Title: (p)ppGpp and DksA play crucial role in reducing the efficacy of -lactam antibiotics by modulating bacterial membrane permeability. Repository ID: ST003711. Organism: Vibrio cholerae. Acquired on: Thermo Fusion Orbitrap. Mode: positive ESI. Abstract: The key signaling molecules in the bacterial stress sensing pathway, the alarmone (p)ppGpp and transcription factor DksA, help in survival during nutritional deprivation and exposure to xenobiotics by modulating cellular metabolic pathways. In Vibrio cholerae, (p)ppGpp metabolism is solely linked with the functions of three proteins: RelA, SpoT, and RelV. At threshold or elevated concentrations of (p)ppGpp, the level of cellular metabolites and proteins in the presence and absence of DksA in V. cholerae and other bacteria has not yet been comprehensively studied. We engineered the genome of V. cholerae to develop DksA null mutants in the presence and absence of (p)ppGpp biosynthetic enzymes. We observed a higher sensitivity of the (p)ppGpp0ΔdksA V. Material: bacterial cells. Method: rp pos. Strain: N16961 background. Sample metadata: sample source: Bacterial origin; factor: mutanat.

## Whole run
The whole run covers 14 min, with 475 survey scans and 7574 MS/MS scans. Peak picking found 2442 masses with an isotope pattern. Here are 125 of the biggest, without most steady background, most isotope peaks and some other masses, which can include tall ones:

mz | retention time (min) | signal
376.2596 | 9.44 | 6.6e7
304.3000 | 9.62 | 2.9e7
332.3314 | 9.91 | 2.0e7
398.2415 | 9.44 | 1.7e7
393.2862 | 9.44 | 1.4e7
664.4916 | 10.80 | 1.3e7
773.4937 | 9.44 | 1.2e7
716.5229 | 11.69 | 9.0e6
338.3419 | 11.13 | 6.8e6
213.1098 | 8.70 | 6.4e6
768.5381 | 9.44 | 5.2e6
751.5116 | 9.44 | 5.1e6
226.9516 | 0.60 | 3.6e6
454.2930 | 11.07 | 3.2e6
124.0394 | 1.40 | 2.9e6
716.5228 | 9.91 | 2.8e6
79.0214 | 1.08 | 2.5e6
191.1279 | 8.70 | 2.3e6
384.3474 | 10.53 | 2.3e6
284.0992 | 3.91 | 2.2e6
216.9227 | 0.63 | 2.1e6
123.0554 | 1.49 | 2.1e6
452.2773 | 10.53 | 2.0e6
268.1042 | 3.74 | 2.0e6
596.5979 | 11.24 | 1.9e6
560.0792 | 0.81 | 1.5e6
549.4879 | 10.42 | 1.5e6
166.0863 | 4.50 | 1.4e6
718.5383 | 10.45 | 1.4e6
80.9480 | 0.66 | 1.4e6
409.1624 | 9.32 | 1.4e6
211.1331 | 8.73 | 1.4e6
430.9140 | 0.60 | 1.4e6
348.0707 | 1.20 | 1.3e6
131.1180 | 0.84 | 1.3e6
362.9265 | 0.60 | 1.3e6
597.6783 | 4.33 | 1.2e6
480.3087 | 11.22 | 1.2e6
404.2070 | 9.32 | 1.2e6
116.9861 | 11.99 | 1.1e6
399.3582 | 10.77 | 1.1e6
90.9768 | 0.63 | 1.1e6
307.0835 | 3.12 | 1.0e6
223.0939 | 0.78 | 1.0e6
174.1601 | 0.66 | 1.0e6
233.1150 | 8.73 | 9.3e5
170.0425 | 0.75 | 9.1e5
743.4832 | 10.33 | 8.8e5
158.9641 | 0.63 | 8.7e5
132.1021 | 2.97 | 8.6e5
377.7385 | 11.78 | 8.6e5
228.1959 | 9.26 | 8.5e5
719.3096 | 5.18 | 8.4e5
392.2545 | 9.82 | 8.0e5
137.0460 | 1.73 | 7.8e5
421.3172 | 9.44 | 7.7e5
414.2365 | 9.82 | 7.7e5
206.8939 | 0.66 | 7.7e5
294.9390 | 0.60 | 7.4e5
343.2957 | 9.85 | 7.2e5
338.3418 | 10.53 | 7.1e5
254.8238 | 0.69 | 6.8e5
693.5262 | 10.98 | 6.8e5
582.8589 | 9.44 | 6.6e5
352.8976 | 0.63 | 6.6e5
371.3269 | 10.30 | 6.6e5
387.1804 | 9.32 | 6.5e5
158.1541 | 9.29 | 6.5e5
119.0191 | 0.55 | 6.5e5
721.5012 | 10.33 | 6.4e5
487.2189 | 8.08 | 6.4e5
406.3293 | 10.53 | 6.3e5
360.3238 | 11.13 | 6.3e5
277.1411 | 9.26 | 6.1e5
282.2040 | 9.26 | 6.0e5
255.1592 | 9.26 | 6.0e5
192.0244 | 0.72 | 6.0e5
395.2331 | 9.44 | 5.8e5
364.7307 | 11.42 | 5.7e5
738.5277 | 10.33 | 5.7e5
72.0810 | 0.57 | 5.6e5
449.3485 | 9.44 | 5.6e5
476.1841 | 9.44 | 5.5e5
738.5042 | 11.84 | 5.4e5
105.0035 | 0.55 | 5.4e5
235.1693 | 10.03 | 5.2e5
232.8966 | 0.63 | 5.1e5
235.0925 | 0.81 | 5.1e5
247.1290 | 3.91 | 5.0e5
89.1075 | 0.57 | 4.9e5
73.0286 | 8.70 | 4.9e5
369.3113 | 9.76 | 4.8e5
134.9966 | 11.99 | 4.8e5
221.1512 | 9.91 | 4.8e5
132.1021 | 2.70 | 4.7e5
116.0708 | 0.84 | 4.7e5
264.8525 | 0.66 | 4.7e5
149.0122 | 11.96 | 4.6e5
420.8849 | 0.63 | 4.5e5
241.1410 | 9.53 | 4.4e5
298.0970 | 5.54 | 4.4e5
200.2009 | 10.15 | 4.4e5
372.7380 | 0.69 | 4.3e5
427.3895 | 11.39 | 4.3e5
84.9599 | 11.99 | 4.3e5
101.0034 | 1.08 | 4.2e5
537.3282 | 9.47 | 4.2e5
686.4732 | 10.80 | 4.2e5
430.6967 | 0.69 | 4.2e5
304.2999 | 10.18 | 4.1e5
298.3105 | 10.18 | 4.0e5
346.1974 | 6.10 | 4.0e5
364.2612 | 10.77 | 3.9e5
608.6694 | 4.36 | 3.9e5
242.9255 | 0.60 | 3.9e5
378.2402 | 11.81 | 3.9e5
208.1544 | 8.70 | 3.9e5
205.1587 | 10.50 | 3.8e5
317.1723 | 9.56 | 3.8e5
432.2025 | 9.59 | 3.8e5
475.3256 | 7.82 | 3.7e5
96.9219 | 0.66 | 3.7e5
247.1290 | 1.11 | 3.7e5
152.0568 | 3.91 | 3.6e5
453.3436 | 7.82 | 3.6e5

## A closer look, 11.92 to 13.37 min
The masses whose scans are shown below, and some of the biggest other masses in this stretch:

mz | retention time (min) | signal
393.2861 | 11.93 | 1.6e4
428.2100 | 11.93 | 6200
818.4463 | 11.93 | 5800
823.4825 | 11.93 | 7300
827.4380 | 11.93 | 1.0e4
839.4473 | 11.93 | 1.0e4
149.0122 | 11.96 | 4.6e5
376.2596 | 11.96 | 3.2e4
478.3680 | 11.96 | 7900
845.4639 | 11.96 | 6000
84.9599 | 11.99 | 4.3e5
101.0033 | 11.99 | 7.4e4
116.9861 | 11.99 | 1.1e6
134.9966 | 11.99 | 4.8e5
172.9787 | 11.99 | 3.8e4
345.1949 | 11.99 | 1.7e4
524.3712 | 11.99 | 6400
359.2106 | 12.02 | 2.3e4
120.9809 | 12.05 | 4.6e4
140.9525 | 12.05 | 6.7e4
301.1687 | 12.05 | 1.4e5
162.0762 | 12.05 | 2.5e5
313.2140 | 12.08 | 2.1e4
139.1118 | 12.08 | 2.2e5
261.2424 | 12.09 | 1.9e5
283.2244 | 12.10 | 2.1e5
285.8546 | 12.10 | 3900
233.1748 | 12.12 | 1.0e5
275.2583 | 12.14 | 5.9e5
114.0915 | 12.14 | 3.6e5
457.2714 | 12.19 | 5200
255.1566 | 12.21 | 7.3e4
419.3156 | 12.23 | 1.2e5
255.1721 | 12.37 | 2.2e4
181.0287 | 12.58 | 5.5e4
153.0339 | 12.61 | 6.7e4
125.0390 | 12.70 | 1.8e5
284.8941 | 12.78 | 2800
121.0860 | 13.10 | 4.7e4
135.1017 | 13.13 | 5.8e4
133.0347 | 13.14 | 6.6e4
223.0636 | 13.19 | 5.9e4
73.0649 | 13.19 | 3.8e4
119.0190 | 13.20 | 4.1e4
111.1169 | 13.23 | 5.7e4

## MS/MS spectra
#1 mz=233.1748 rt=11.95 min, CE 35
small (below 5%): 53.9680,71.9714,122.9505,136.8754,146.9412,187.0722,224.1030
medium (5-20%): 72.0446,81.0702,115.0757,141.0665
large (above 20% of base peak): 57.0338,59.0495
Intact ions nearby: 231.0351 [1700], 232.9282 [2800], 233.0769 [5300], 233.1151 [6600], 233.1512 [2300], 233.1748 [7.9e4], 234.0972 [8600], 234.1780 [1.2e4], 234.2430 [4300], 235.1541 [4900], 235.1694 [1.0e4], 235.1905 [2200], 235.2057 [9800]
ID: Composition C12H25O4+; not identified further.
Ranked candidates:
C=CCOCC(C)OCC(C)OCC(C)O as [M+H]+ 0.05
Tetrapropylene glycol, CC(O)COC(C)COC(C)COC(C)CO as [M+H-H2O]+ 0.05
something else 0.90
Assigned peaks:
115.0757 = C6H11O2+
81.0702 = C6H9+
59.0495 = C3H7O+
57.0338 = C3H5O+

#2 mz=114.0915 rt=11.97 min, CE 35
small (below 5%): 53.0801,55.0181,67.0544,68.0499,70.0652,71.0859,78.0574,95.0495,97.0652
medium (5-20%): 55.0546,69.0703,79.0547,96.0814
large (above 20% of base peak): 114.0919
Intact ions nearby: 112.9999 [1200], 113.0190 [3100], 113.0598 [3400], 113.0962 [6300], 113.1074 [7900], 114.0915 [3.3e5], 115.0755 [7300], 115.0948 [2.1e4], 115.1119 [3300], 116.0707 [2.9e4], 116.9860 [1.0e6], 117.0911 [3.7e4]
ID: Composition C6H12NO+; not identified further.
Assigned peaks:
114.0919 = C6H12NO+ (precursor)
97.0652 = C6H9O+ loss of NH3
96.0814 = C6H10N+ loss of H2O
79.0547 = C6H7+ loss of H2O + NH3
71.0859 = C5H11+ loss of HNCO
70.0652 = C4H8N+ loss of C2H4O
69.0703 = C5H9+ loss of CH3NO
68.0499 = C4H6N+ loss of C2H6O
67.0544 = C5H7+ loss of CH5NO
55.0546 = C4H7+ loss of C2H5NO
55.0181 = C3H3O+ loss of C3H9N

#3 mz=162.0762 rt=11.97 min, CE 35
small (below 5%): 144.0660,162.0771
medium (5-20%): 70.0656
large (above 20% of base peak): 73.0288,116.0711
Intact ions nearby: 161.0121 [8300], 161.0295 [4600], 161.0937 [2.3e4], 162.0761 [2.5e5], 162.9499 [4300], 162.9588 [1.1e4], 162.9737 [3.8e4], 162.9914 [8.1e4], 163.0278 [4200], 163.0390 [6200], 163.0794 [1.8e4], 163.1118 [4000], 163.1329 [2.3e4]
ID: Composition C6H12NO4+; not identified further.
Assigned peaks:
162.0771 = C6H12NO4+ (precursor)
116.0711 = C5H10NO2+ loss of CH2O2
73.0288 = C3H5O2+ loss of C3H7NO2
70.0656 = C4H8N+ loss of C2H4O4

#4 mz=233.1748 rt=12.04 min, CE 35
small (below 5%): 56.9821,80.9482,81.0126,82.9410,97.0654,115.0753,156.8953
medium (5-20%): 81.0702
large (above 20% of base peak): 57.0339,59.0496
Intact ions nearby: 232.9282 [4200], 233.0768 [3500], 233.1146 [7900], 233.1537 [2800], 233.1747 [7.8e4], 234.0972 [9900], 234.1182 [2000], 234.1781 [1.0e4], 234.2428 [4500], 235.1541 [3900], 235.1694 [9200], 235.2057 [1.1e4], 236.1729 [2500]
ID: Composition C12H25O4+; not identified further.
Ranked candidates:
C=CCOCC(C)OCC(C)OCC(C)O as [M+H]+ 0.05
Tetrapropylene glycol, CC(O)COC(C)COC(C)COC(C)CO as [M+H-H2O]+ 0.05
something else 0.90
Assigned peaks:
115.0753 = C6H11O2+
97.0654 = C6H9O+
81.0702 = C6H9+
59.0496 = C3H7O+
57.0339 = C3H5O+

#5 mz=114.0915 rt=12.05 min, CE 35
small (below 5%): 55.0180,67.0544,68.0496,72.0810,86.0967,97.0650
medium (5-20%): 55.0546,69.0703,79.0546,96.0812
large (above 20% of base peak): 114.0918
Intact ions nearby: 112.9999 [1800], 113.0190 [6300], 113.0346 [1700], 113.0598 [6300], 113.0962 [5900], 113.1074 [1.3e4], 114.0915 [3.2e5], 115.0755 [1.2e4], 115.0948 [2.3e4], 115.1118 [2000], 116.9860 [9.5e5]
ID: Composition C6H12NO+; not identified further.
Assigned peaks:
114.0918 = C6H12NO+ (precursor)
97.0650 = C6H9O+ loss of NH3
96.0812 = C6H10N+ loss of H2O
86.0967 = C5H12N+ loss of CO
79.0546 = C6H7+ loss of H2O + NH3
72.0810 = C4H10N+ loss of C2H2O
69.0703 = C5H9+ loss of CH3NO
68.0496 = C4H6N+ loss of C2H6O
67.0544 = C5H7+ loss of CH5NO
55.0546 = C4H7+ loss of C2H5NO
55.0180 = C3H3O+ loss of C3H9N

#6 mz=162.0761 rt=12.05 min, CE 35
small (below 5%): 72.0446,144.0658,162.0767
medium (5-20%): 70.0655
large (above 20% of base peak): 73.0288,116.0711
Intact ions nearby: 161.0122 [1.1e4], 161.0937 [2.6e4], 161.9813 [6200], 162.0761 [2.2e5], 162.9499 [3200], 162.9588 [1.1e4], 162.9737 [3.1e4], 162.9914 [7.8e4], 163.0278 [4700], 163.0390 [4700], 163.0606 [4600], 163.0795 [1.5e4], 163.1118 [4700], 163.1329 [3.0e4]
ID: Composition C6H12NO4+; not identified further.
Assigned peaks:
162.0767 = C6H12NO4+ (precursor)
116.0711 = C5H10NO2+ loss of CH2O2
73.0288 = C3H5O2+ loss of C3H7NO2
70.0655 = C4H8N+ loss of C2H4O4

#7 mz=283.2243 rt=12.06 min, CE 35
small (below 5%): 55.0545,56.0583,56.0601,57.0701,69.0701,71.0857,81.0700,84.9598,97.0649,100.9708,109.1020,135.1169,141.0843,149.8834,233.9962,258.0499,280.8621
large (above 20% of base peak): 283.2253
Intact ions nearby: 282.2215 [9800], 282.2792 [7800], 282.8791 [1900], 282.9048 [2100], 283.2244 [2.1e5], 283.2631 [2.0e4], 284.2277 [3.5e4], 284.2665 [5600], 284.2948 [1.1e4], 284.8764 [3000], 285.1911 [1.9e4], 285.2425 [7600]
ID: Likely formula C15H32O3 ([M+Na]+, ion C15H32NaO3+). Likely class: Organooxygen compounds. This ion alone may not settle the call.
Assigned peaks:
283.2253 = C15H32NaO3+ (precursor)
135.1169 = C10H15+
109.1020 = C8H13+
97.0649 = C6H9O+
81.0700 = C6H9+
71.0857 = C5H11+
69.0701 = C5H9+
57.0701 = C4H9+
55.0545 = C4H7+

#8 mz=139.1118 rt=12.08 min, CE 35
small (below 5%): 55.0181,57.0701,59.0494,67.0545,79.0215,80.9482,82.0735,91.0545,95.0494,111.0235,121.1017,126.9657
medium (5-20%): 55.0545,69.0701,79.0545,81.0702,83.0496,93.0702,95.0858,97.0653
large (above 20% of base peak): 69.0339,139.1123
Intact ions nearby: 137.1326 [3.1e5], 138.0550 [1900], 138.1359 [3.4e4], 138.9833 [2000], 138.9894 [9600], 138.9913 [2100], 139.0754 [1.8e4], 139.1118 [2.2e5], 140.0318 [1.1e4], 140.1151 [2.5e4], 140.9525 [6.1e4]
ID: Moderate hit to Isophorone, CC1=CC(=O)CC(C)(C)C1; C9H14O as [M+H]+. The formula is firmer than the structure. Class: Organic oxygen compounds > Organooxygen compounds.
Assigned peaks:
139.1123 = C9H15O+ (precursor)
121.1017 = C9H13+ loss of H2O
97.0653 = C6H9O+ loss of C3H6
95.0858 = C7H11+ loss of C2H4O
93.0702 = C7H9+ loss of C2H6O
91.0545 = C7H7+
83.0496 = C5H7O+ loss of C4H8
81.0702 = C6H9+ loss of C3H6O
79.0545 = C6H7+ loss of C3H8O
69.0339 = C4H5O+ loss of C5H10
55.0545 = C4H7+ loss of C5H8O

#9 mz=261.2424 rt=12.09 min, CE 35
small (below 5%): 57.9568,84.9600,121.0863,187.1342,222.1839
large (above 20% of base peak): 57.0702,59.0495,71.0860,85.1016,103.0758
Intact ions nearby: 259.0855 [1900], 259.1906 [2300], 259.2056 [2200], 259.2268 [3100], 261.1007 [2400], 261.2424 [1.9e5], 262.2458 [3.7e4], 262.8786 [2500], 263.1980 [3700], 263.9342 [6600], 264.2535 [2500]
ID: Likely formula C15H32O3 ([M+H]+, ion C15H33O3+). Likely class: Organooxygen compounds.
Ranked candidates for C15H32O3 [M+H]+:
1-[2-(2-methoxyethoxy)ethoxy]decane, CCCCCCCCCCOCCOCCOC 0.45
something else 0.55
Assigned peaks:
103.0758 = C5H11O2+
85.1016 = C6H13+
71.0860 = C5H11+
59.0495 = C3H7O+
57.0702 = C4H9+

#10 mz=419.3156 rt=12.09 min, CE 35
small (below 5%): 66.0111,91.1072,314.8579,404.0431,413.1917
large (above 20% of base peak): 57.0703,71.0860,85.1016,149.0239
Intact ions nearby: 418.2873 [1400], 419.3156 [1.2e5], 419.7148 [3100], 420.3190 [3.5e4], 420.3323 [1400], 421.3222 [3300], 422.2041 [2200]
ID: Formula only (level 4): C26H42O4, [M+H]+.
Assigned peaks:
149.0239 = C8H5O3+
85.1016 = C6H13+
71.0860 = C5H11+
57.0703 = C4H9+

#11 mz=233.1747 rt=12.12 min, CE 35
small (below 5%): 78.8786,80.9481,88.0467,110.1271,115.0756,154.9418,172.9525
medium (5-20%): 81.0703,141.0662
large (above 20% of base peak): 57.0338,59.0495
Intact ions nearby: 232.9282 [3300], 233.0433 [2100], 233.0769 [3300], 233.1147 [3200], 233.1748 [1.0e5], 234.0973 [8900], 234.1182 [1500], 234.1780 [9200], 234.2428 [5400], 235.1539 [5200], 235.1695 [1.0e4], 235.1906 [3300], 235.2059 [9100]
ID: Composition C12H25O4+; not identified further.
Ranked candidates:
C=CCOCC(C)OCC(C)OCC(C)O as [M+H]+ 0.05
Tetrapropylene glycol, CC(O)COC(C)COC(C)COC(C)CO as [M+H-H2O]+ 0.05
something else 0.90
Assigned peaks:
115.0756 = C6H11O2+
81.0703 = C6H9+
59.0495 = C3H7O+
57.0338 = C3H5O+

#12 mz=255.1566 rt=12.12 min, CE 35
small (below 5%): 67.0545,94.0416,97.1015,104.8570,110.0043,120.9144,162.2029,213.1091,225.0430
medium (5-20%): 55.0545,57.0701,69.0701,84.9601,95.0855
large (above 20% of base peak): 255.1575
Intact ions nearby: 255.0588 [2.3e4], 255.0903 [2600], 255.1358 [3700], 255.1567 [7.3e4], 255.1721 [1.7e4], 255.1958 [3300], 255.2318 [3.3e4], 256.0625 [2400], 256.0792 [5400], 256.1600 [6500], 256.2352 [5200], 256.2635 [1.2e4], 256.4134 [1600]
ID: Composition C12H24NaO4+; not identified further. This ion alone may not settle the call.
Assigned peaks:
255.1575 = C12H24NaO4+ (precursor)
97.1015 = C7H13+
95.0855 = C7H11+
94.0416 = C6H6O+•
69.0701 = C5H9+
67.0545 = C5H7+
57.0701 = C4H9+
55.0545 = C4H7+

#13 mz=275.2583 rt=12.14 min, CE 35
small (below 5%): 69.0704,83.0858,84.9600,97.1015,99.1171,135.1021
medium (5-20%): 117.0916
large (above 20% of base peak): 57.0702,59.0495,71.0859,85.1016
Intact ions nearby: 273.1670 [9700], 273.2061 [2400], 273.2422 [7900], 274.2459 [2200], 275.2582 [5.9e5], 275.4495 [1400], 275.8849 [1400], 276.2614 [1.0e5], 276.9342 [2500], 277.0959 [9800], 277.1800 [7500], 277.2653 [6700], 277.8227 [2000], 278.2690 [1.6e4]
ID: Likely formula C16H34O3 ([M+H]+, ion C16H35O3+).
Ranked candidates for C16H34O3 [M+H]+:
1-(1-decoxypropan-2-yloxy)propan-2-ol, CCCCCCCCCCOCC(C)OCC(C)O 0.11
CC(C)CCCC(C)CCOCC(C)OCC(C)O (in silico) 0.08
something else 0.81
Assigned peaks:
117.0916 = C6H13O2+
85.1016 = C6H13+
71.0859 = C5H11+
69.0704 = C5H9+
59.0495 = C3H7O+
57.0702 = C4H9+

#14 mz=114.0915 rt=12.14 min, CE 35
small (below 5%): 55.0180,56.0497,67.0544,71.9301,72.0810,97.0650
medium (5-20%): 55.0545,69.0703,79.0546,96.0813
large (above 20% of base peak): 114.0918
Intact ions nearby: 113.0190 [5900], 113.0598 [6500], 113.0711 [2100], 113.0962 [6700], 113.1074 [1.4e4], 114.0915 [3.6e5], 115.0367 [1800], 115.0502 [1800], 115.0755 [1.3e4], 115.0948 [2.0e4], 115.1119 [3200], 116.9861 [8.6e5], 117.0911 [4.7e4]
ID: Composition C6H12NO+; not identified further.
Assigned peaks:
114.0918 = C6H12NO+ (precursor)
97.0650 = C6H9O+ loss of NH3
96.0813 = C6H10N+ loss of H2O
79.0546 = C6H7+ loss of H2O + NH3
72.0810 = C4H10N+ loss of C2H2O
69.0703 = C5H9+ loss of CH3NO
67.0544 = C5H7+ loss of CH5NO
56.0497 = C3H6N+ loss of C3H6O
55.0545 = C4H7+ loss of C2H5NO
55.0180 = C3H3O+ loss of C3H9N

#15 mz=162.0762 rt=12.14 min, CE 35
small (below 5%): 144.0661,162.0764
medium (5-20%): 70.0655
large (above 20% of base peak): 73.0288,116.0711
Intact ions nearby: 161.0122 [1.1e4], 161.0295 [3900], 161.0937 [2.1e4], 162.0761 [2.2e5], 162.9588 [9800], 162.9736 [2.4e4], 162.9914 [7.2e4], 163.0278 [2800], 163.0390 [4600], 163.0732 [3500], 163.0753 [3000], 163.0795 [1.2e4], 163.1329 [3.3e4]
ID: Composition C6H12NO4+; not identified further.
Assigned peaks:
162.0764 = C6H12NO4+ (precursor)
116.0711 = C5H10NO2+ loss of CH2O2
73.0288 = C3H5O2+ loss of C3H7NO2
70.0655 = C4H8N+ loss of C2H4O4

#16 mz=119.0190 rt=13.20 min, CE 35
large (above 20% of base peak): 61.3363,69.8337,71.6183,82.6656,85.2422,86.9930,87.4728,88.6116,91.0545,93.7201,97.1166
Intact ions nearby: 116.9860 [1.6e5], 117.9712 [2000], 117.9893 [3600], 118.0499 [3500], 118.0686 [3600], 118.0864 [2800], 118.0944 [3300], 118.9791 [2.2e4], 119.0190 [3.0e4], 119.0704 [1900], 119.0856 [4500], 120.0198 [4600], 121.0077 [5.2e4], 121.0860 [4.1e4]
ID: Likely magnesium adduct ion: MgC2H7O4+. This scan alone may not settle the call.

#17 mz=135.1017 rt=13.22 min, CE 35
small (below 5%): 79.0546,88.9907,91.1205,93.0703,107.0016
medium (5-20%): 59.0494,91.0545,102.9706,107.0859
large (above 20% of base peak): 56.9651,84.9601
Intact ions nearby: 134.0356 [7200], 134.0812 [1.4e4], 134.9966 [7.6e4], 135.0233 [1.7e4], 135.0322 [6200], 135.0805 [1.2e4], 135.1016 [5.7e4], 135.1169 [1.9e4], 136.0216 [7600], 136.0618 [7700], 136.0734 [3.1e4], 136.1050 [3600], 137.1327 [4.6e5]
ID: Tentative composition C6H15O3+. Some main peaks are unassigned, so the spectrum may be mixed. The spectrum may be mixed.

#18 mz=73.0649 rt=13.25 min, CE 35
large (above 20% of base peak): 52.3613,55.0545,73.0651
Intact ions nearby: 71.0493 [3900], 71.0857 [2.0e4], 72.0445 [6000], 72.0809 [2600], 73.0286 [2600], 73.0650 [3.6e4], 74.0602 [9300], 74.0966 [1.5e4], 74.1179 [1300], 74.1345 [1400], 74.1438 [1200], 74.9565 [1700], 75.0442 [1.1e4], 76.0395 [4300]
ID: Composition C4H9O+; not identified further. This scan alone may not settle the call.
Ranked candidates for C4H8O [M+H]+:
2-methylpropanal, CC(C)C=O 0.13
Butanone, CCC(C)=O 0.07
Butanal, CCCC=O 0.04
something else 0.76
Assigned peaks:
73.0651 = C4H9O+ (precursor)
55.0545 = C4H7+ loss of H2O

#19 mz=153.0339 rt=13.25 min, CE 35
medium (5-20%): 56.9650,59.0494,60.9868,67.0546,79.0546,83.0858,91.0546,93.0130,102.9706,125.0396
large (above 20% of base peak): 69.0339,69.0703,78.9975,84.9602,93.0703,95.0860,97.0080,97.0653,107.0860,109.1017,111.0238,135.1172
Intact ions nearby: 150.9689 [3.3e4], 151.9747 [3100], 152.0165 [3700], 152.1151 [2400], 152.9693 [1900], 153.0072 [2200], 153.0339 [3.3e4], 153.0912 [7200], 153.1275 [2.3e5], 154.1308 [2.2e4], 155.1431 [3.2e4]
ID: Precursor loses C2H2O to 111.0238. Low-mass fragments fit 91.0546 C7H7+, 79.0546 C6H7+, 59.0494 C3H7O+. The spectrum may be mixed.

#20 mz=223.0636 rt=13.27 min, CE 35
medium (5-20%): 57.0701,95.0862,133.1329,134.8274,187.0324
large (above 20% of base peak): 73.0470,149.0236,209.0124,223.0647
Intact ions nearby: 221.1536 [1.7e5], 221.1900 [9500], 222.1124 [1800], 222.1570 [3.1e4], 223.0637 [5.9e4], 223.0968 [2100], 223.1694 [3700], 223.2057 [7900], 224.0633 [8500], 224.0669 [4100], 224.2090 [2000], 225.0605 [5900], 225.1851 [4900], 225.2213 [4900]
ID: Low-mass fragments fit 95.0862 C7H11+, 57.0701 C4H9+.

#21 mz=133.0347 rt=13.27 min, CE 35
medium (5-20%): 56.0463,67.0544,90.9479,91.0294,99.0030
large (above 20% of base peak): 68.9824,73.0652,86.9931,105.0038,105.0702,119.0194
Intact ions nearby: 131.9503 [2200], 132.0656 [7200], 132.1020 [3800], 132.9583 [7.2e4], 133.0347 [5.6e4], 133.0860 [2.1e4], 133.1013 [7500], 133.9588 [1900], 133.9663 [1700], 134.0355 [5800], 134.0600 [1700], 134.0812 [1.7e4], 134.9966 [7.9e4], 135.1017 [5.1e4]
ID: Likely magnesium adduct ion: MgC3H9O4+. The spectrum may be mixed.

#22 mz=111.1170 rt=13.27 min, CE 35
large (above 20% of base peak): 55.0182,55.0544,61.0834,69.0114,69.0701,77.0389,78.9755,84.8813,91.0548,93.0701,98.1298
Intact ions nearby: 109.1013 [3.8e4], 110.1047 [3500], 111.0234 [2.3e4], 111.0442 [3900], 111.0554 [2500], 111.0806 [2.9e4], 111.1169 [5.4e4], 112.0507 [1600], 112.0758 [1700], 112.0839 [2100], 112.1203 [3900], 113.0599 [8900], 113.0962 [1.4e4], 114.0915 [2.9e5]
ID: Composition C8H15+; not identified further. Some main peaks are unassigned, so the spectrum may be mixed. The spectrum may be mixed.

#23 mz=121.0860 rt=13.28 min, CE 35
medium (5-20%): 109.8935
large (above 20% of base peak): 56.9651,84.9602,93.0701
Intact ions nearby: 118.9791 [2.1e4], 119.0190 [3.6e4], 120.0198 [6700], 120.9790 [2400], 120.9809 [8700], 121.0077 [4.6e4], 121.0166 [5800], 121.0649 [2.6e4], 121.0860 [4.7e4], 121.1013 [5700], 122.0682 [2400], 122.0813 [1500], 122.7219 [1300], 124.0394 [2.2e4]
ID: Tentative composition C5H13O3+. This scan alone may not settle the call. Some main peaks are unassigned, so the spectrum may be mixed. The spectrum may be mixed.

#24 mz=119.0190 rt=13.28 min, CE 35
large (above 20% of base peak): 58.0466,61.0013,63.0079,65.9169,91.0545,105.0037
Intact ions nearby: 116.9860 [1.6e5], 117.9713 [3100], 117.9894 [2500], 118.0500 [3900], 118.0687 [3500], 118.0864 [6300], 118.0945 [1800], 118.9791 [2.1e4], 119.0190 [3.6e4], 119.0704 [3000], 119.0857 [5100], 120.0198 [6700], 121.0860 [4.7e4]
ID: Likely magnesium adduct ion: MgC2H7O4+. This scan alone may not settle the call.

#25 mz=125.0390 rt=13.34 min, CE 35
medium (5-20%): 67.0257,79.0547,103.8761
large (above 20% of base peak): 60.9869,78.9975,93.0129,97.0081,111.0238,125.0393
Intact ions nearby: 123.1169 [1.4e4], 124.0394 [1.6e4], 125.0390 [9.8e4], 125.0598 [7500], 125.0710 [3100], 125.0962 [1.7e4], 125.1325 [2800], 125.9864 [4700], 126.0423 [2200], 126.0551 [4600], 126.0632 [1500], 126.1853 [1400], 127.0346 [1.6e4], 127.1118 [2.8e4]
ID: Likely aluminium adduct ion: AlC2H10O4+.

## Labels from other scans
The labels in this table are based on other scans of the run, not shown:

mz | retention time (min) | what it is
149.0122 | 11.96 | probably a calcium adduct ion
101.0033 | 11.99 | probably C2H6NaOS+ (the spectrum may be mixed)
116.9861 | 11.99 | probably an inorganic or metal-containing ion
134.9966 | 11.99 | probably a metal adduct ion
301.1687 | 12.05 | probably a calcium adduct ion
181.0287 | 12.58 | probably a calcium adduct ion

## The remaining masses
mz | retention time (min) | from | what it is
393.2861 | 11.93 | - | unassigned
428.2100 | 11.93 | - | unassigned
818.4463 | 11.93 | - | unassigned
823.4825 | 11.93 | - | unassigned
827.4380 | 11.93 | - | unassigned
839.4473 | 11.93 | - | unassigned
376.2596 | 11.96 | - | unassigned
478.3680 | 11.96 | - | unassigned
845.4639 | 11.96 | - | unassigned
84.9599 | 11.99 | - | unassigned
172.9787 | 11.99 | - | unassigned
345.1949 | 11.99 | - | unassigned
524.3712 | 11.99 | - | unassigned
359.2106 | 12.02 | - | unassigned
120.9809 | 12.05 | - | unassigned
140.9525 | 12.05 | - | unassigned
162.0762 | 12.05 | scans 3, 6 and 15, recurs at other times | C6H12NO4+ (perhaps background, or a peak's tail)
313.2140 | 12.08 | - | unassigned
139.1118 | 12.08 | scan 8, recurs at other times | tentatively Isophorone or an isomer, C9H14O [M+H]+ (perhaps background, or a peak's tail)
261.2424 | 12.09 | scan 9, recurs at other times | probably C15H32O3 [M+H]+ (perhaps background, or a peak's tail)
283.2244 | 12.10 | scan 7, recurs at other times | probably C15H32O3 [M+Na]+ (perhaps background, or a peak's tail)
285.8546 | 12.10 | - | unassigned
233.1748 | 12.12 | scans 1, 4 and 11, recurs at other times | C12H25O4+ (perhaps background, or a peak's tail)
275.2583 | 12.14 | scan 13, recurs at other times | probably C16H34O3 [M+H]+ (perhaps background, or a peak's tail)
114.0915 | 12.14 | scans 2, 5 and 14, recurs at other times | C6H12NO+ (perhaps background, or a peak's tail)
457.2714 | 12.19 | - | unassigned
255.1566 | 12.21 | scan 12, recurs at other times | probably C12H24NaO4+ (perhaps background, or a peak's tail)
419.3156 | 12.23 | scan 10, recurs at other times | probably C26H42O4 [M+H]+ (perhaps background, or a peak's tail)
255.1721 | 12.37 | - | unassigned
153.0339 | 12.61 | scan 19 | unassigned
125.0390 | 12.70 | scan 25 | probably an aluminium adduct ion
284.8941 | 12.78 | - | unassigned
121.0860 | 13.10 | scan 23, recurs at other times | tentatively C5H13O3+ (the spectrum may be mixed) (perhaps background, or a peak's tail)
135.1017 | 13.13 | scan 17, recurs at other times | tentatively C6H15O3+ (the spectrum may be mixed) (perhaps background, or a peak's tail)
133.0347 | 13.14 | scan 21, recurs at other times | probably a magnesium adduct ion (perhaps background, or a peak's tail)
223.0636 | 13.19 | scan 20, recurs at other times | unassigned (perhaps background, or a peak's tail)
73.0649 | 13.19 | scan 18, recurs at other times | probably C4H9O+ (perhaps background, or a peak's tail)
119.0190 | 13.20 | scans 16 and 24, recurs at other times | probably a magnesium adduct ion (perhaps background, or a peak's tail)
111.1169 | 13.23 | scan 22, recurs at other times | probably C8H15+ (the spectrum may be mixed) (perhaps background, or a peak's tail)